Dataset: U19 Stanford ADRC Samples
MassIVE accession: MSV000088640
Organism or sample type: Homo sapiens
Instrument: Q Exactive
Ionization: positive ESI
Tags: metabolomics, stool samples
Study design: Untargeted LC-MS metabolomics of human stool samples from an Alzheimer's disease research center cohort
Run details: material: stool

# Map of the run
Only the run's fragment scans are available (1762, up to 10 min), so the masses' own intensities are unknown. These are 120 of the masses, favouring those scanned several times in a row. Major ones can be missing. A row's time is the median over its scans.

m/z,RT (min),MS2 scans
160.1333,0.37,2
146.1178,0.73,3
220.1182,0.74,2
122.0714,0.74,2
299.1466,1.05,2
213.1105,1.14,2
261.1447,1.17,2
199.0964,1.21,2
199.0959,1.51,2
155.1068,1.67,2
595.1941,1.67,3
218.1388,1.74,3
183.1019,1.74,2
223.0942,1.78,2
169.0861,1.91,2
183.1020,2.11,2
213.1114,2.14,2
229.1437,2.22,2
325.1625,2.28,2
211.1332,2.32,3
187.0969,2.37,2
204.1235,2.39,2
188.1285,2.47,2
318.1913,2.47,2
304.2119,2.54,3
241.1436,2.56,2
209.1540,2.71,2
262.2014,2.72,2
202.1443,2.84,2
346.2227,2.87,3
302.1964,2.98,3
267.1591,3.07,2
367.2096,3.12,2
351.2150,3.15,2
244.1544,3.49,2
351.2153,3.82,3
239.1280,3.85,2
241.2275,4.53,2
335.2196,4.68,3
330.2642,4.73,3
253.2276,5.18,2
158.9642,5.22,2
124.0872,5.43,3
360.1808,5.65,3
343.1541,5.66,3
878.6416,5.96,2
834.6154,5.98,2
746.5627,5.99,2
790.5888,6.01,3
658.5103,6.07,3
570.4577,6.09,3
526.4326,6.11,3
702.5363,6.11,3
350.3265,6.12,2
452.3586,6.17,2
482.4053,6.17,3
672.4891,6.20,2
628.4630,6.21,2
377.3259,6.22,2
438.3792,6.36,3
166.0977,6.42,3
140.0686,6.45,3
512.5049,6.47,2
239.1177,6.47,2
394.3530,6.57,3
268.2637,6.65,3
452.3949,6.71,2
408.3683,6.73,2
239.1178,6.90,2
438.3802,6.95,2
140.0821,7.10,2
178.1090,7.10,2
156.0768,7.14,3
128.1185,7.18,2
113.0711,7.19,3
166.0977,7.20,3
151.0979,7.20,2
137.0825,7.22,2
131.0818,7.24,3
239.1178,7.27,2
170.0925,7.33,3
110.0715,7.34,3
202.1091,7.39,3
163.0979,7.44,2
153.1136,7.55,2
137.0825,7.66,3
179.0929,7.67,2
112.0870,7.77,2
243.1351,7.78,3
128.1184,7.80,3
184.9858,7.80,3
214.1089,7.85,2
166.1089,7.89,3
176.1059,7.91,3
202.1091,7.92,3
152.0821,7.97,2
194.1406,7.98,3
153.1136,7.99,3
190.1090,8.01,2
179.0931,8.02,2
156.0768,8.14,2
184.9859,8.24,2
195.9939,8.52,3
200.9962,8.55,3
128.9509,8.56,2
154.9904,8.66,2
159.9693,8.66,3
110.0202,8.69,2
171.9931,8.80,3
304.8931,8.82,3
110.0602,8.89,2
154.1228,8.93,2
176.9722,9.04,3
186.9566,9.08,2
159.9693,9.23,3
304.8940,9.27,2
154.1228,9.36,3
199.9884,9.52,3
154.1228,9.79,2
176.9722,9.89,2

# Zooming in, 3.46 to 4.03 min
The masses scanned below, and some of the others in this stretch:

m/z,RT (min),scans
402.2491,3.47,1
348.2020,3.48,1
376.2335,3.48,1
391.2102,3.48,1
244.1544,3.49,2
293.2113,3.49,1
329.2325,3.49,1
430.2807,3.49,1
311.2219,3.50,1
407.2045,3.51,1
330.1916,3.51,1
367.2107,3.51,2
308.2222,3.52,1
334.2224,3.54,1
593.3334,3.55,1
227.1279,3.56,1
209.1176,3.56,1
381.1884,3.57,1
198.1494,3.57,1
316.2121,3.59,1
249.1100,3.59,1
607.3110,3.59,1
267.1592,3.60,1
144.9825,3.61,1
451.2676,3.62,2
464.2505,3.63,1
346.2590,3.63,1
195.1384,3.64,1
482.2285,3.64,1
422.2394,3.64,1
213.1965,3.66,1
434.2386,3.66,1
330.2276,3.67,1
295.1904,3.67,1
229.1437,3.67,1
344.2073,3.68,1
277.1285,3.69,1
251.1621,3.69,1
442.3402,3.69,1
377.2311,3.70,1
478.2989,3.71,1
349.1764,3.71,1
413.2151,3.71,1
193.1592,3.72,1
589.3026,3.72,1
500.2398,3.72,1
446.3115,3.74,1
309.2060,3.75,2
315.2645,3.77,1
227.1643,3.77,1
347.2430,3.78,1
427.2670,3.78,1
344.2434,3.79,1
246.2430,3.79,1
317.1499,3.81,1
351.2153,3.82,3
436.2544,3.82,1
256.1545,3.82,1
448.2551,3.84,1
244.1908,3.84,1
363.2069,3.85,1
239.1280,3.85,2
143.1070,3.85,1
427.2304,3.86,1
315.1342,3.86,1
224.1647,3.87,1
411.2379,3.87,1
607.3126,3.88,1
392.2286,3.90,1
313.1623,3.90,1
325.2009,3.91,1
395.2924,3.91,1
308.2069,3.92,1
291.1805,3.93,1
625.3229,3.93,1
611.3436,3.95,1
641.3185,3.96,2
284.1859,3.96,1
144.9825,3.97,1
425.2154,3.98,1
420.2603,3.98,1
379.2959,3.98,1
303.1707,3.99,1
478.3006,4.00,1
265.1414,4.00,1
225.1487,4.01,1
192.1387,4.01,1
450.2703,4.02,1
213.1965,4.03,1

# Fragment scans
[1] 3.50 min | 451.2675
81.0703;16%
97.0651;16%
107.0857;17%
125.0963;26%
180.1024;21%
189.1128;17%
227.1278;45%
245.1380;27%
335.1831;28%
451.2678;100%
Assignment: Best ion formula, uncertain: C23H40NaO7+. This ion alone may not settle the call.
Peak assignments: 451.2678 C23H40NaO7+ (precursor); 335.1831 C17H28NaO5+; 245.1380 C12H21O5+; 227.1278 C12H19O4+; 189.1128 C9H17O4+; 125.0963 C8H13O+; 107.0857 C8H11+; 97.0651 C6H9O+; 81.0703 C6H9+

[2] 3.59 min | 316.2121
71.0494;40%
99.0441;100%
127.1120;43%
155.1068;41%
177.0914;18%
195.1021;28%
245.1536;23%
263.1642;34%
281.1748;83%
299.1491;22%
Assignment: C16H30NO5+; most likely C16H26O5 as [M+NH4]+. No structure assigned.
Peak assignments: 281.1748 C16H25O4+ (loss of H2O + NH3); 263.1642 C16H23O3+ (loss of 2 H2O + NH3); 245.1536 C16H21O2+; 155.1068 C9H15O2+; 127.1120 C8H15O+; 99.0441 C5H7O2+; 71.0494 C4H7O+

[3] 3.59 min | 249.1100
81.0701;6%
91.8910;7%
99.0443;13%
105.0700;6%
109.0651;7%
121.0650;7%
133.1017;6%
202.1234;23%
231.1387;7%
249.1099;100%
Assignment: C12H18NaO4+; most likely C12H18O4 as [M+Na]+. No structure assigned. This scan alone may not settle the call.
Peak assignments: 249.1099 C12H18NaO4+ (precursor); 133.1017 C10H13+; 121.0650 C8H9O+; 109.0651 C7H9O+; 105.0700 C8H9+; 99.0443 C5H7O2+; 81.0701 C6H9+

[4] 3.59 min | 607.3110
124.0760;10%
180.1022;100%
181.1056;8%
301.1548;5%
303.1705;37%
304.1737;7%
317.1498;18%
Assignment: Best ion formula, uncertain: C33H43N4O7+. Likely class: Tetrapyrroles and derivatives.
Peak assignments: 317.1498 C17H21N2O4+; 303.1705 C17H23N2O3+; 301.1548 C17H21N2O3+; 180.1022 C10H14NO2+; 124.0760 C7H10NO+

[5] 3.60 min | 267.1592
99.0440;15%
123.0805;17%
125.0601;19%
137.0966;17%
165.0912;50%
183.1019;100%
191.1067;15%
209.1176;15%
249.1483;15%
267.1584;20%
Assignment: The ion is C15H23O4+.
Peak assignments: 267.1584 C15H23O4+ (precursor); 249.1483 C15H21O3+ (loss of H2O); 209.1176 C12H17O3+ (loss of C3H6O); 191.1067 C12H15O2+ (loss of C3H8O2); 183.1019 C10H15O3+ (loss of C5H8O); 165.0912 C10H13O2+; 137.0966 C9H13O+; 125.0601 C7H9O2+; 123.0805 C8H11O+; 99.0440 C5H7O2+

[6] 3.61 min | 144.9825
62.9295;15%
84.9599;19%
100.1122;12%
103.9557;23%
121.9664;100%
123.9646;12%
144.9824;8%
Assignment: Likely inorganic or metal-containing ion.

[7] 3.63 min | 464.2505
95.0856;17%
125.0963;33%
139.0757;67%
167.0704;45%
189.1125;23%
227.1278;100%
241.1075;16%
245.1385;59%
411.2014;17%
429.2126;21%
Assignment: Best ion formula, uncertain: C21H38NO10+.
Peak assignments: 429.2126 C21H33O9+ (loss of H2O + NH3); 411.2014 C21H31O8+ (loss of 2 H2O + NH3); 245.1385 C12H21O5+; 241.1075 C12H17O5+; 227.1278 C12H19O4+; 189.1125 C9H17O4+; 167.0704 C9H11O3+; 139.0757 C8H11O2+; 125.0963 C8H13O+; 95.0856 C7H11+

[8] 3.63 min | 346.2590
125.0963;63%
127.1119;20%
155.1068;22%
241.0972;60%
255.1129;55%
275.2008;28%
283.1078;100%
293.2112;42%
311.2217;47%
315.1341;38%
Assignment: C18H36NO5+; most likely C18H32O5 as [M+NH4]+. No structure assigned.
Peak assignments: 311.2217 C18H31O4+ (loss of H2O + NH3); 293.2112 C18H29O3+ (loss of 2 H2O + NH3); 275.2008 C18H27O2+; 155.1068 C9H15O2+; 127.1119 C8H15O+; 125.0963 C8H13O+

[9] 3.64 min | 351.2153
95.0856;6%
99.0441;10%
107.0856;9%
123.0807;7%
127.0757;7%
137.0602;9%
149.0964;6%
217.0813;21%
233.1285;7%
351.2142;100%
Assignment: Fragments with one fitting formula: 149.0964 C10H13O+, 137.0602 C8H9O2+, 127.0757 C7H11O2+, 123.0807 C8H11O+, 107.0856 C8H11+, 99.0441 C5H7O2+, 95.0856 C7H11+.

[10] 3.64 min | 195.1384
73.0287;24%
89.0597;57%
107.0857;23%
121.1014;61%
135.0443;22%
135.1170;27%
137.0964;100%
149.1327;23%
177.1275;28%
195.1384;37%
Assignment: The ion is C12H19O2+.
Peak assignments: 195.1384 C12H19O2+ (precursor); 177.1275 C12H17O+ (loss of H2O); 149.1327 C11H17+ (loss of CH2O2); 137.0964 C9H13O+ (loss of C3H6O); 135.1170 C10H15+ (loss of C2H4O2); 121.1014 C9H13+ (loss of C3H6O2); 107.0857 C8H11+ (loss of C4H8O2); 73.0287 C3H5O2+

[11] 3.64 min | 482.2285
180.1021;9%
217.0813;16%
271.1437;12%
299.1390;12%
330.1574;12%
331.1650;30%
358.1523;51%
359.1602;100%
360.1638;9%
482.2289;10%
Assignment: C26H32N3O6+; most likely C26H31N3O6 as [M+H]+. No structure assigned. Likely class: Tetrapyrroles and derivatives.
Peak assignments: 482.2289 C26H32N3O6+ (precursor); 359.1602 C19H23N2O5+; 358.1523 C19H22N2O5+•; 331.1650 C18H23N2O4+; 330.1574 C18H22N2O4+•; 299.1390 C17H19N2O3+; 271.1437 C16H19N2O2+; 217.0813 C8H13N2O5+; 180.1021 C10H14NO2+

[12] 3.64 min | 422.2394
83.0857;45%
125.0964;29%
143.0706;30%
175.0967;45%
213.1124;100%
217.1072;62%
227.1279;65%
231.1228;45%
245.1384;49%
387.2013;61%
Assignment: Best ion formula, uncertain: C19H36NO9+.
Peak assignments: 387.2013 C19H31O8+ (loss of H2O + NH3); 245.1384 C12H21O5+; 231.1228 C11H19O5+; 227.1279 C12H19O4+; 217.1072 C10H17O5+; 213.1124 C11H17O4+; 175.0967 C8H15O4+; 143.0706 C7H11O3+; 125.0964 C8H13O+; 83.0857 C6H11+

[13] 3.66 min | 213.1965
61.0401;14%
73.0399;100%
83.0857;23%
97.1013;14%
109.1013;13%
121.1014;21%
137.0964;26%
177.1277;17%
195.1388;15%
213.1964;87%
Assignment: C12H25N2O+; most likely C12H24N2O as [M+H]+. No structure assigned.
Peak assignments: 213.1964 C12H25N2O+ (precursor); 121.1014 C9H13+; 109.1013 C8H13+; 97.1013 C7H13+; 83.0857 C6H11+; 73.0399 C2H5N2O+

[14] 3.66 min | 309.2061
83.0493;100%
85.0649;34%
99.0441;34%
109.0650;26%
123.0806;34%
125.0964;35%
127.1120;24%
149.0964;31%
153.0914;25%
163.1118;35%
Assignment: The ion is C18H29O4+.
Peak assignments: 163.1118 C11H15O+; 153.0914 C9H13O2+; 149.0964 C10H13O+; 127.1120 C8H15O+; 125.0964 C8H13O+; 123.0806 C8H11O+; 109.0650 C7H9O+; 99.0441 C5H7O2+; 85.0649 C5H9O+; 83.0493 C5H7O+

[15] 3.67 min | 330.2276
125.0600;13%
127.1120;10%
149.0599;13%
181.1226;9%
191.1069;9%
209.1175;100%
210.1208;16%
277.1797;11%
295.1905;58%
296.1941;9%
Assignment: C17H32NO5+; most likely C17H28O5 as [M+NH4]+. No structure assigned. Some main peaks are unassigned, so the spectrum may be mixed.

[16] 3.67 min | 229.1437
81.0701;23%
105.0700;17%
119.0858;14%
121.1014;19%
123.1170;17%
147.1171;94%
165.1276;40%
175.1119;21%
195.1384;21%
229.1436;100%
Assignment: Level 3: C12H20O4 | [M+H]+ | FA 12:2;O2 or isomer. Class: fatty acid.
Peak assignments: 229.1436 C12H21O4+ (precursor); 175.1119 C12H15O+ (loss of 3 H2O); 165.1276 C11H17O+ (loss of CH2O2 + H2O); 147.1171 C11H15+; 123.1170 C9H15+; 121.1014 C9H13+; 119.0858 C9H11+; 105.0700 C8H9+; 81.0701 C6H9+

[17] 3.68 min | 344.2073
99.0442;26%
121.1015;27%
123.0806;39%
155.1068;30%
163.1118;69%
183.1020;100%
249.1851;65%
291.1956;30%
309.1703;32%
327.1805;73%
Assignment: C17H30NO6+; most likely C17H26O6 as [M+NH4]+. No structure assigned.
Peak assignments: 327.1805 C17H27O6+ (loss of NH3); 309.1703 C17H25O5+ (loss of H2O + NH3); 249.1851 C16H25O2+ (loss of CH5NO4); 183.1020 C10H15O3+; 163.1118 C11H15O+; 155.1068 C9H15O2+; 123.0806 C8H11O+; 121.1015 C9H13+; 99.0442 C5H7O2+

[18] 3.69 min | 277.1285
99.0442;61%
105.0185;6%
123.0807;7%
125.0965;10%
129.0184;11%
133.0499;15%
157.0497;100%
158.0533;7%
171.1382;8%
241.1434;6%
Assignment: [M+H]+ of C12H20O7; probably Triethyl citrate, CCOC(=O)CC(O)(CC(=O)OCC)C(=O)OCC or a near isomer.
Peak assignments: 171.1382 C10H19O2+; 157.0497 C7H9O4+; 133.0499 C5H9O4+; 129.0184 C5H5O4+; 125.0965 C8H13O+; 123.0807 C8H11O+; 105.0185 C3H5O4+; 99.0442 C5H7O2+
Possible structures for C12H20O7 [M+H]+ (probability): Triethyl citrate, CCOC(=O)CC(O)(CC(=O)OCC)C(=O)OCC: 0.36; not listed: 0.64

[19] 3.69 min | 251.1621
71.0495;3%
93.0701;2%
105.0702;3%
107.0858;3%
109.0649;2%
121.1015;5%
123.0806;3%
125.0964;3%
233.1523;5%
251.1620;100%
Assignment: Best ion formula, uncertain: C13H24NaO3+. This scan alone may not settle the call.
Peak assignments: 251.1620 C13H24NaO3+ (precursor); 233.1523 C13H22NaO2+ (loss of H2O); 125.0964 C8H13O+; 123.0806 C8H11O+; 121.1015 C9H13+; 109.0649 C7H9O+; 107.0858 C8H11+; 105.0702 C8H9+; 93.0701 C7H9+; 71.0495 C4H7O+

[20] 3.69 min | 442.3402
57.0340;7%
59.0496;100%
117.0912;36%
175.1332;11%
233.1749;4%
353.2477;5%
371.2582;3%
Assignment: Likely PPG (7), CC(O)COC(C)COC(C)COC(C)COC(C)COC(C)COC(C)CO (C21H44O8, [M+NH4]+). Likely class: Organooxygen compounds.
Peak assignments: 175.1332 C9H19O3+; 117.0912 C6H13O2+; 59.0496 C3H7O+; 57.0340 C3H5O+
Possible structures for C21H44O8 [M+NH4]+ (probability): PPG (7), CC(O)COC(C)COC(C)COC(C)COC(C)COC(C)COC(C)CO: 0.84; CC(O)COCC(C)OCC(C)OCC(C)OCC(C)OCC(C)OCC(C)O: 0.03; not listed: 0.13

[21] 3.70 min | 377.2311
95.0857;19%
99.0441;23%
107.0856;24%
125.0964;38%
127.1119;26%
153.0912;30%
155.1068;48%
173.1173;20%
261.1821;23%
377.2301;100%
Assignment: C20H34NaO5+; most likely C20H34O5 as [M+Na]+. No structure assigned. This scan alone may not settle the call.
Peak assignments: 377.2301 C20H34NaO5+ (precursor); 261.1821 C15H26NaO2+; 173.1173 C9H17O3+; 155.1068 C9H15O2+; 153.0912 C9H13O2+; 127.1119 C8H15O+; 125.0964 C8H13O+; 107.0856 C8H11+; 99.0441 C5H7O2+; 95.0857 C7H11+

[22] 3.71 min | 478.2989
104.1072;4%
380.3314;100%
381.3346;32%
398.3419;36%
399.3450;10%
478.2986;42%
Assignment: Best ion formula, uncertain: C27H44NO4S+. Likely class: Steroids and steroid derivatives.
Peak assignments: 478.2986 C27H44NO4S+ (precursor); 398.3419 C27H44NO+ (loss of SO3); 380.3314 C27H42N+ (loss of H2O4S); 104.1072 C5H14NO+

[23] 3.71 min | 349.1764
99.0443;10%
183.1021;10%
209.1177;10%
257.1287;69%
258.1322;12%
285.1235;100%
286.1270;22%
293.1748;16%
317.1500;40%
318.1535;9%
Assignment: C18H25N2O5+; most likely C18H24N2O5 as [M+H]+. No structure assigned.
Peak assignments: 317.1500 C17H21N2O4+ (loss of CH4O); 293.1748 C17H25O4+ (loss of CN2O); 285.1235 C16H17N2O3+; 257.1287 C15H17N2O2+ (loss of C3H8O3); 209.1177 C12H17O3+; 183.1021 C10H15O3+; 99.0443 C5H7O2+

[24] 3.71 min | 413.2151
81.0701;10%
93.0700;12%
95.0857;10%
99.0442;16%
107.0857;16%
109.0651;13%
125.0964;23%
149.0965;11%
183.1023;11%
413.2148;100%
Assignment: C19H34NaO8+; most likely C19H34O8 as [M+Na]+. No structure assigned. This scan alone may not settle the call.
Peak assignments: 413.2148 C19H34NaO8+ (precursor); 183.1023 C10H15O3+; 149.0965 C10H13O+; 125.0964 C8H13O+; 109.0651 C7H9O+; 107.0857 C8H11+; 99.0442 C5H7O2+; 95.0857 C7H11+; 93.0700 C7H9+; 81.0701 C6H9+

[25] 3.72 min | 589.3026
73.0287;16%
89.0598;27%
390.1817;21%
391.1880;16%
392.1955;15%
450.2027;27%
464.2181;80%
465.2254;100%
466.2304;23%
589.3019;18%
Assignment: C33H41N4O6+; most likely C33H40N4O6 as [M+H]+. No structure assigned. Likely class: Tetrapyrroles and derivatives.
Peak assignments: 589.3019 C33H41N4O6+ (precursor); 465.2254 C26H31N3O5+•; 464.2181 C26H30N3O5+; 450.2027 C25H28N3O5+; 392.1955 C20H28N2O6+•; 391.1880 C20H27N2O6+; 390.1817 C23H24N3O3+; 73.0287 C3H5O2+
Possible structures for C33H40N4O6 [M+H]+ (probability): C=CC1=C(C)C(CC2=NC(=Cc3[nH]c(CC4NC(=O)C(C)=C4CC)c(C)c3CCC(=O)O)C(CCC(=O)O)=C2C)NC1=O: 0.38; CCC1=C(C)C(=O)N=C1C=c1[nH]c(=Cc2[nH]c(CC3NC(=O)C(CC)=C3C)c(C)c2CCC(=O)O)c(CCC(=O)O)c1C: 0.04; CCC1=C(C)C(=CC2=NC(=Cc3[nH]c(CC4NC(=O)C(C)=C4CC)c(C)c3CCC(=O)O)C(CCC(=O)O)=C2C)NC1=O (in silico): 0.03; not listed: 0.55

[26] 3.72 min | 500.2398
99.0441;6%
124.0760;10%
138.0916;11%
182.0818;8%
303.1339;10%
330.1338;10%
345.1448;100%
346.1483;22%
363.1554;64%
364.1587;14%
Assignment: Best ion formula, uncertain: C26H34N3O7+.
Peak assignments: 363.1554 C18H23N2O6+; 345.1448 C18H21N2O5+; 330.1338 C18H20NO5+; 303.1339 C16H19N2O4+; 182.0818 C9H12NO3+; 138.0916 C8H12NO+; 124.0760 C7H10NO+; 99.0441 C5H7O2+

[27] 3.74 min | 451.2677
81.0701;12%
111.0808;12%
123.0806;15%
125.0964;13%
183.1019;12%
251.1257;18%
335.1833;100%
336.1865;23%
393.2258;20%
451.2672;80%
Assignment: C23H40NaO7+; most likely C23H40O7 as [M+Na]+. No structure assigned. This ion alone may not settle the call.
Peak assignments: 451.2672 C23H40NaO7+ (precursor); 393.2258 C20H34NaO6+ (loss of C3H6O); 335.1833 C17H28NaO5+; 251.1257 C12H20NaO4+; 183.1019 C10H15O3+; 125.0964 C8H13O+; 123.0806 C8H11O+; 111.0808 C7H11O+; 81.0701 C6H9+

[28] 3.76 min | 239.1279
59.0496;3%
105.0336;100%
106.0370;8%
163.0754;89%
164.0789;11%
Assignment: C13H19O4+; most likely C13H18O4 as [M+H]+. No structure assigned.
Peak assignments: 163.0754 C10H11O2+ (loss of C3H8O2); 105.0336 C7H5O+

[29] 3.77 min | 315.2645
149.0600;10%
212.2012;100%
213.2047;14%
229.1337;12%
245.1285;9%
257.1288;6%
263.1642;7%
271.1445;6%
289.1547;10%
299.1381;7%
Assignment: [M+H]+ of C17H34N2O3; best candidate, uncertain: 2-[3-(decanoylamino)propyl-dimethylazaniumyl]acetate, CCCCCCCCCC(=O)NCCC[N+](C)(C)CC(=O)[O-].
Peak assignments: 212.2012 C13H26NO+; 149.0600 C9H9O2+
Possible structures for C17H34N2O3 [M+H]+ (probability): 2-[3-(decanoylamino)propyl-dimethylazaniumyl]acetate, CCCCCCCCCC(=O)NCCC[N+](C)(C)CC(=O)[O-]: 0.67; not listed: 0.33

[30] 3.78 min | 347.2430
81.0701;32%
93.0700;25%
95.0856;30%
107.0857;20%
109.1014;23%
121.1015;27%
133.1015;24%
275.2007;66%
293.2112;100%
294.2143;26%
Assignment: C18H35O6+; most likely C18H34O6 as [M+H]+. No structure assigned. Likely class: Fatty Acyls.
Peak assignments: 293.2112 C18H29O3+ (loss of 3 H2O); 275.2007 C18H27O2+; 133.1015 C10H13+; 121.1015 C9H13+; 109.1014 C8H13+; 107.0857 C8H11+; 95.0856 C7H11+; 93.0700 C7H9+; 81.0701 C6H9+

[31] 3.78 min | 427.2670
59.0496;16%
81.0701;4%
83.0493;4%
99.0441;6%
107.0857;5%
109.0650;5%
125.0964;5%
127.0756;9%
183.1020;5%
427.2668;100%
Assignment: Tentatively the lipid MG 18:1;O3 (C21H40O7, [M+Na]+). This ion alone may not settle the call.
Peak assignments: 427.2668 C21H40NaO7+ (precursor); 183.1020 C10H15O3+; 127.0756 C7H11O2+; 125.0964 C8H13O+; 109.0650 C7H9O+; 107.0857 C8H11+; 99.0441 C5H7O2+; 83.0493 C5H7O+; 81.0701 C6H9+; 59.0496 C3H7O+

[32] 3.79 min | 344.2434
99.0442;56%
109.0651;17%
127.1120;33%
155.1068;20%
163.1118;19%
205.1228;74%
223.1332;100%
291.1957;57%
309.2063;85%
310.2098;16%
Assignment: C18H34NO5+; most likely C18H30O5 as [M+NH4]+. No structure assigned.
Peak assignments: 309.2063 C18H29O4+ (loss of H2O + NH3); 291.1957 C18H27O3+ (loss of 2 H2O + NH3); 163.1118 C11H15O+; 155.1068 C9H15O2+; 127.1120 C8H15O+; 109.0651 C7H9O+; 99.0442 C5H7O2+

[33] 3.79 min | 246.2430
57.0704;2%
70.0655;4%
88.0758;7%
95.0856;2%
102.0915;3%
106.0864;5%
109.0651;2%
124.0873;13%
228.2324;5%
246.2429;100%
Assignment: The ion is C14H32NO2+.
Peak assignments: 246.2429 C14H32NO2+ (precursor); 228.2324 C14H30NO+ (loss of H2O); 95.0856 C7H11+; 57.0704 C4H9+

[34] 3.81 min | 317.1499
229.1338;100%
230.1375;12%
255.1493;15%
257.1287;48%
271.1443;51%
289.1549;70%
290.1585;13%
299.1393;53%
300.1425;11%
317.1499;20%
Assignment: C17H21N2O4+; most likely C17H20N2O4 as [M+H]+. No structure assigned. Likely class: Tetrapyrroles and derivatives.
Peak assignments: 317.1499 C17H21N2O4+ (precursor); 299.1393 C17H19N2O3+ (loss of H2O); 289.1549 C16H21N2O3+ (loss of CO); 271.1443 C16H19N2O2+ (loss of CH2O2); 257.1287 C15H17N2O2+ (loss of C2H4O2); 255.1493 C16H19N2O+ (loss of CH2O3); 229.1338 C14H17N2O+ (loss of C3H4O3)
Possible structures for C17H20N2O4 [M+H]+ (probability): CCC1=C(C)C(=O)NC1=Cc1[nH]c(C=O)c(CCC(=O)O)c1C (in silico): 0.11; CCC1=C(C)C(=Cc2[nH]c(C=O)c(CCC(=O)O)c2C)NC1=O (in silico): 0.05; not listed: 0.84

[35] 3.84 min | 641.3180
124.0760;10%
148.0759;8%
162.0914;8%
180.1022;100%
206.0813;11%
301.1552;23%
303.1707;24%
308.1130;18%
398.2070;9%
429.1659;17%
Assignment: Best ion formula, uncertain: C33H45N4O9+. This ion alone may not settle the call.
Peak assignments: 429.1659 C22H25N2O7+; 398.2070 C22H28N3O4+; 308.1130 C15H18NO6+; 303.1707 C17H23N2O3+; 301.1552 C17H21N2O3+; 206.0813 C11H12NO3+; 180.1022 C10H14NO2+; 162.0914 C10H12NO+; 148.0759 C9H10NO+; 124.0760 C7H10NO+

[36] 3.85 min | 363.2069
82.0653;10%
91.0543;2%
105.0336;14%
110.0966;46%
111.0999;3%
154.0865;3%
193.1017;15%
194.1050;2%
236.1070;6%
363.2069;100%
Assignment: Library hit: Solifenacin; C23H26N2O2; [M+H]+; O=C(OC1CN2CCC1CC2)N1CCc2ccccc2C1c1ccccc1. Isomers are not excluded. Compound class: Organoheterocyclic compounds > Tetrahydroisoquinolines.
Peak assignments: 363.2069 C23H27N2O2+ (precursor); 236.1070 C16H14NO+ (piece *C(=O)N1CCc2ccccc2C1c1ccccc1); 193.1017 C15H13+; 154.0865 C8H12NO2+ (piece *C(=O)OC1CN2CCC1CC2); 110.0966 C7H12N+ (piece *C1CN2CCC1CC2); 105.0336 C7H5O+; 91.0543 C7H7+ benzyl/tropylium; 82.0653 C5H8N+

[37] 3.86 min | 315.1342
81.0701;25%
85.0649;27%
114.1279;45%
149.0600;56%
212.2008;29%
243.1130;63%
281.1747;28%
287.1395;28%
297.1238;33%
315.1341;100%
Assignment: C17H19N2O4+; most likely C17H18N2O4 as [M+H]+. No structure assigned.
Peak assignments: 315.1341 C17H19N2O4+ (precursor); 297.1238 C17H17N2O3+ (loss of H2O); 287.1395 C16H19N2O3+ (loss of CO); 243.1130 C14H15N2O2+ (loss of C3H4O2); 149.0600 C9H9O2+; 85.0649 C5H9O+; 81.0701 C6H9+

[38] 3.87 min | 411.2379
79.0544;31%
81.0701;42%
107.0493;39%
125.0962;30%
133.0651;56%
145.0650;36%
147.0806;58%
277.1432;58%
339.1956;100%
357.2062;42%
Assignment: C22H35O7+; most likely C22H34O7 as [M+H]+. No structure assigned.
Peak assignments: 357.2062 C22H29O4+ (loss of 3 H2O); 339.1956 C22H27O3+; 277.1432 C16H21O4+; 147.0806 C10H11O+; 145.0650 C10H9O+; 133.0651 C9H9O+; 125.0962 C8H13O+; 107.0493 C7H7O+; 81.0701 C6H9+; 79.0544 C6H7+

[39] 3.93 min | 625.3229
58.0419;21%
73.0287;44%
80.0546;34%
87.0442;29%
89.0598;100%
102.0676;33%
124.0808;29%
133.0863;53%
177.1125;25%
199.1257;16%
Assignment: Best ion formula, uncertain: C33H45N4O8+. This ion alone may not settle the call.
Peak assignments: 87.0442 C4H7O2+; 73.0287 C3H5O2+

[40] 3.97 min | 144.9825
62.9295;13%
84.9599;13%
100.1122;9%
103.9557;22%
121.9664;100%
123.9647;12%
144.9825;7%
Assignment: Likely inorganic or metal-containing ion.

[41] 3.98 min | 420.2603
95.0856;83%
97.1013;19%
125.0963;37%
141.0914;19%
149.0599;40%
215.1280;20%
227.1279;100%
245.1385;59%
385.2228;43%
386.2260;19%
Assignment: C20H38NO8+; most likely C20H34O8 as [M+NH4]+. No structure assigned.
Peak assignments: 385.2228 C20H33O7+ (loss of H2O + NH3); 245.1385 C12H21O5+; 227.1279 C12H19O4+; 215.1280 C11H19O4+; 149.0599 C9H9O2+; 141.0914 C8H13O2+; 125.0963 C8H13O+; 97.1013 C7H13+; 95.0856 C7H11+

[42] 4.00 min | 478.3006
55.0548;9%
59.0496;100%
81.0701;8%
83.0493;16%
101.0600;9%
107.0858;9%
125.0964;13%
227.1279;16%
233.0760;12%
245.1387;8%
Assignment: C23H44NO9+; most likely C23H40O9 as [M+NH4]+. No structure assigned.
Peak assignments: 245.1387 C12H21O5+; 227.1279 C12H19O4+; 125.0964 C8H13O+; 107.0858 C8H11+; 101.0600 C5H9O2+; 83.0493 C5H7O+; 81.0701 C6H9+; 59.0496 C3H7O+; 55.0548 C4H7+

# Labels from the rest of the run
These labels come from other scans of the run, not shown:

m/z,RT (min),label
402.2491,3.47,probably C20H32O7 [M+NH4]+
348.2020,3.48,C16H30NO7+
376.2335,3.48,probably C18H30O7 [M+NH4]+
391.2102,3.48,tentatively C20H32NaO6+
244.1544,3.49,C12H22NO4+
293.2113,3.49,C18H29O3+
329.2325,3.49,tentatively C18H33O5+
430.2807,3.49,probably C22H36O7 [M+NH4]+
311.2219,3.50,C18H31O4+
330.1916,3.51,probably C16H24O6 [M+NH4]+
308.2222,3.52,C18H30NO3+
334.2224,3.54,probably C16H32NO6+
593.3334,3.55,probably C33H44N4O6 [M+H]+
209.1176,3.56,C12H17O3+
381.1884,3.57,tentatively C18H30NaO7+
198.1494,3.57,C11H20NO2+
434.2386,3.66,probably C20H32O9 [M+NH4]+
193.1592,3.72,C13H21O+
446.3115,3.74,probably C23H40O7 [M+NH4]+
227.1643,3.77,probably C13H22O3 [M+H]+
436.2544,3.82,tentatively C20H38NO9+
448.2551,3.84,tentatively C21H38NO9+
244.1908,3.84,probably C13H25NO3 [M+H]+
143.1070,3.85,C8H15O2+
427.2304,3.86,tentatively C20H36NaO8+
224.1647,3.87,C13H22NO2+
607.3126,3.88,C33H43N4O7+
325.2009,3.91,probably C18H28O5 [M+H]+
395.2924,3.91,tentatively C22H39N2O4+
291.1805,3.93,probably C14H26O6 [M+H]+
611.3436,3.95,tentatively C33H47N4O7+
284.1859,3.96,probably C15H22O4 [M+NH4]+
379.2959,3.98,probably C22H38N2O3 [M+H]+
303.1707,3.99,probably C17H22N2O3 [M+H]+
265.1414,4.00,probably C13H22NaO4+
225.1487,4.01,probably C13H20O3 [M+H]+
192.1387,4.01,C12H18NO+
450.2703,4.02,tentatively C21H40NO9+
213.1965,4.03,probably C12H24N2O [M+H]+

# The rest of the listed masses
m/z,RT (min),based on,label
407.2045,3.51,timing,probably [M+Na]+ of the molecule that gives 402.2491 (C20H32O7)
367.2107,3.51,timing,probably [M+H-H2O]+ of the molecule that gives 402.2491 (C20H32O7)
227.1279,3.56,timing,probably [M+H]+ of the molecule that gives 249.1100 (C12H18O4)
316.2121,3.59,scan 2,probably C16H26O5 [M+NH4]+
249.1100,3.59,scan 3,probably C12H18O4 [M+Na]+
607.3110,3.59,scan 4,tentatively C33H43N4O7+
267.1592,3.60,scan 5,C15H23O4+
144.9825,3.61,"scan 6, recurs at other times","probably an inorganic or metal-containing ion (perhaps background, or a peak's tail)"
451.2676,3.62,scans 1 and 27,probably C23H40O7 [M+Na]+
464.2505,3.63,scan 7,tentatively C21H38NO10+
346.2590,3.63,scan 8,probably C18H32O5 [M+NH4]+
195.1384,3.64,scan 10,C12H19O2+
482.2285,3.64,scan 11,probably C26H31N3O6 [M+H]+
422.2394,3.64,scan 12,tentatively C19H36NO9+
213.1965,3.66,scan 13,probably C12H24N2O [M+H]+
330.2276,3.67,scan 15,probably C17H28O5 [M+NH4]+ (the spectrum may be mixed)
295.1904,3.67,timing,probably [M+H-H2O]+ of the molecule that gives 330.2276 (C17H28O5)
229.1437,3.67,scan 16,"tentatively FA 12:2;O2 or an isomer, C12H20O4 [M+H]+"
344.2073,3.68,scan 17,probably C17H26O6 [M+NH4]+
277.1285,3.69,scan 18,"likely Triethyl citrate or an isomer, C12H20O7 [M+H]+, usually a lab contaminant"
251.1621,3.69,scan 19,tentatively C13H24NaO3+
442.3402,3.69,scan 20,"likely PPG (7), C21H44O8 [M+NH4]+, usually a lab contaminant"
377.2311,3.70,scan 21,probably C20H34O5 [M+Na]+
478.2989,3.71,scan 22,tentatively C27H44NO4S+
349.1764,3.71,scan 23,probably C18H24N2O5 [M+H]+
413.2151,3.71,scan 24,probably C19H34O8 [M+Na]+
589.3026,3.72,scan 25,probably C33H40N4O6 [M+H]+
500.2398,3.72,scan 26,tentatively C26H34N3O7+
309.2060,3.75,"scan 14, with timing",probably [M+H-H2O]+ of the molecule that gives 344.2434 (C18H30O5)
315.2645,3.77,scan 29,"tentatively 2-[3-(decanoylamino)propyl-dimethylazaniumyl]acetate, C17H34N2O3 [M+H]+, usually a lab contaminant"
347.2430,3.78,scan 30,probably C18H34O6 [M+H]+
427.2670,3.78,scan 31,"tentatively MG 18:1;O3, C21H40O7 [M+Na]+"
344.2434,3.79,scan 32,probably C18H30O5 [M+NH4]+
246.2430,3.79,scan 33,C14H32NO2+
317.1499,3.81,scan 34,probably C17H20N2O4 [M+H]+
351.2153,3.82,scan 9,unknown
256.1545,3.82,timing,probably [M+NH4]+ of the molecule that gives 239.1280 (C13H18O4)
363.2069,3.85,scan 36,"putatively Solifenacin, C23H26N2O2 [M+H]+"
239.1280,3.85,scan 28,probably C13H18O4 [M+H]+
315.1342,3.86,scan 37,probably C17H18N2O4 [M+H]+
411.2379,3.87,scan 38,probably C22H34O7 [M+H]+
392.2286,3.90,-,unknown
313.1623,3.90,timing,probably [M+Na]+ of the molecule that gives 291.1805 (C14H26O6)
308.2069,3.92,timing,probably [M+NH4]+ of the molecule that gives 291.1805 (C14H26O6)
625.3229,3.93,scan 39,tentatively C33H45N4O8+
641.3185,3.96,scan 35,tentatively C33H45N4O9+
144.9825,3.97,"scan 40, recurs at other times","probably an inorganic or metal-containing ion (perhaps background, or a peak's tail)"
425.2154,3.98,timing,probably [M+Na]+ of the molecule that gives 420.2603 (C20H34O8)
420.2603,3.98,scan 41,probably C20H34O8 [M+NH4]+
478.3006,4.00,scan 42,probably C23H40O9 [M+NH4]+

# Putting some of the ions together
- At 3.47 min, 3 masses probably come from one molecule, C20H32O7: 402.2491 [M+NH4]+, 407.2045 [M+Na]+ and 367.2107 [M+H-H2O]+.
- At 3.59 min, 2 masses probably come from one molecule, C12H18O4: 249.1100 [M+Na]+ and 227.1279 [M+H]+.
- At 3.67 min, 2 masses probably come from one molecule, C17H28O5: 330.2276 [M+NH4]+ and 295.1904 [M+H-H2O]+.
- At 3.79 min, 2 masses probably come from one molecule, C18H30O5: 344.2434 [M+NH4]+ and 309.2060 [M+H-H2O]+.
- At 3.85 min, 2 masses probably come from one molecule, C13H18O4: 239.1280 [M+H]+ and 256.1545 [M+NH4]+.
- At 3.93 min, 3 masses probably come from one molecule, C14H26O6: 291.1805 [M+H]+, 313.1623 [M+Na]+ and 308.2069 [M+NH4]+.
- At 3.98 min, 2 masses probably come from one molecule, C20H34O8: 420.2603 [M+NH4]+ and 425.2154 [M+Na]+.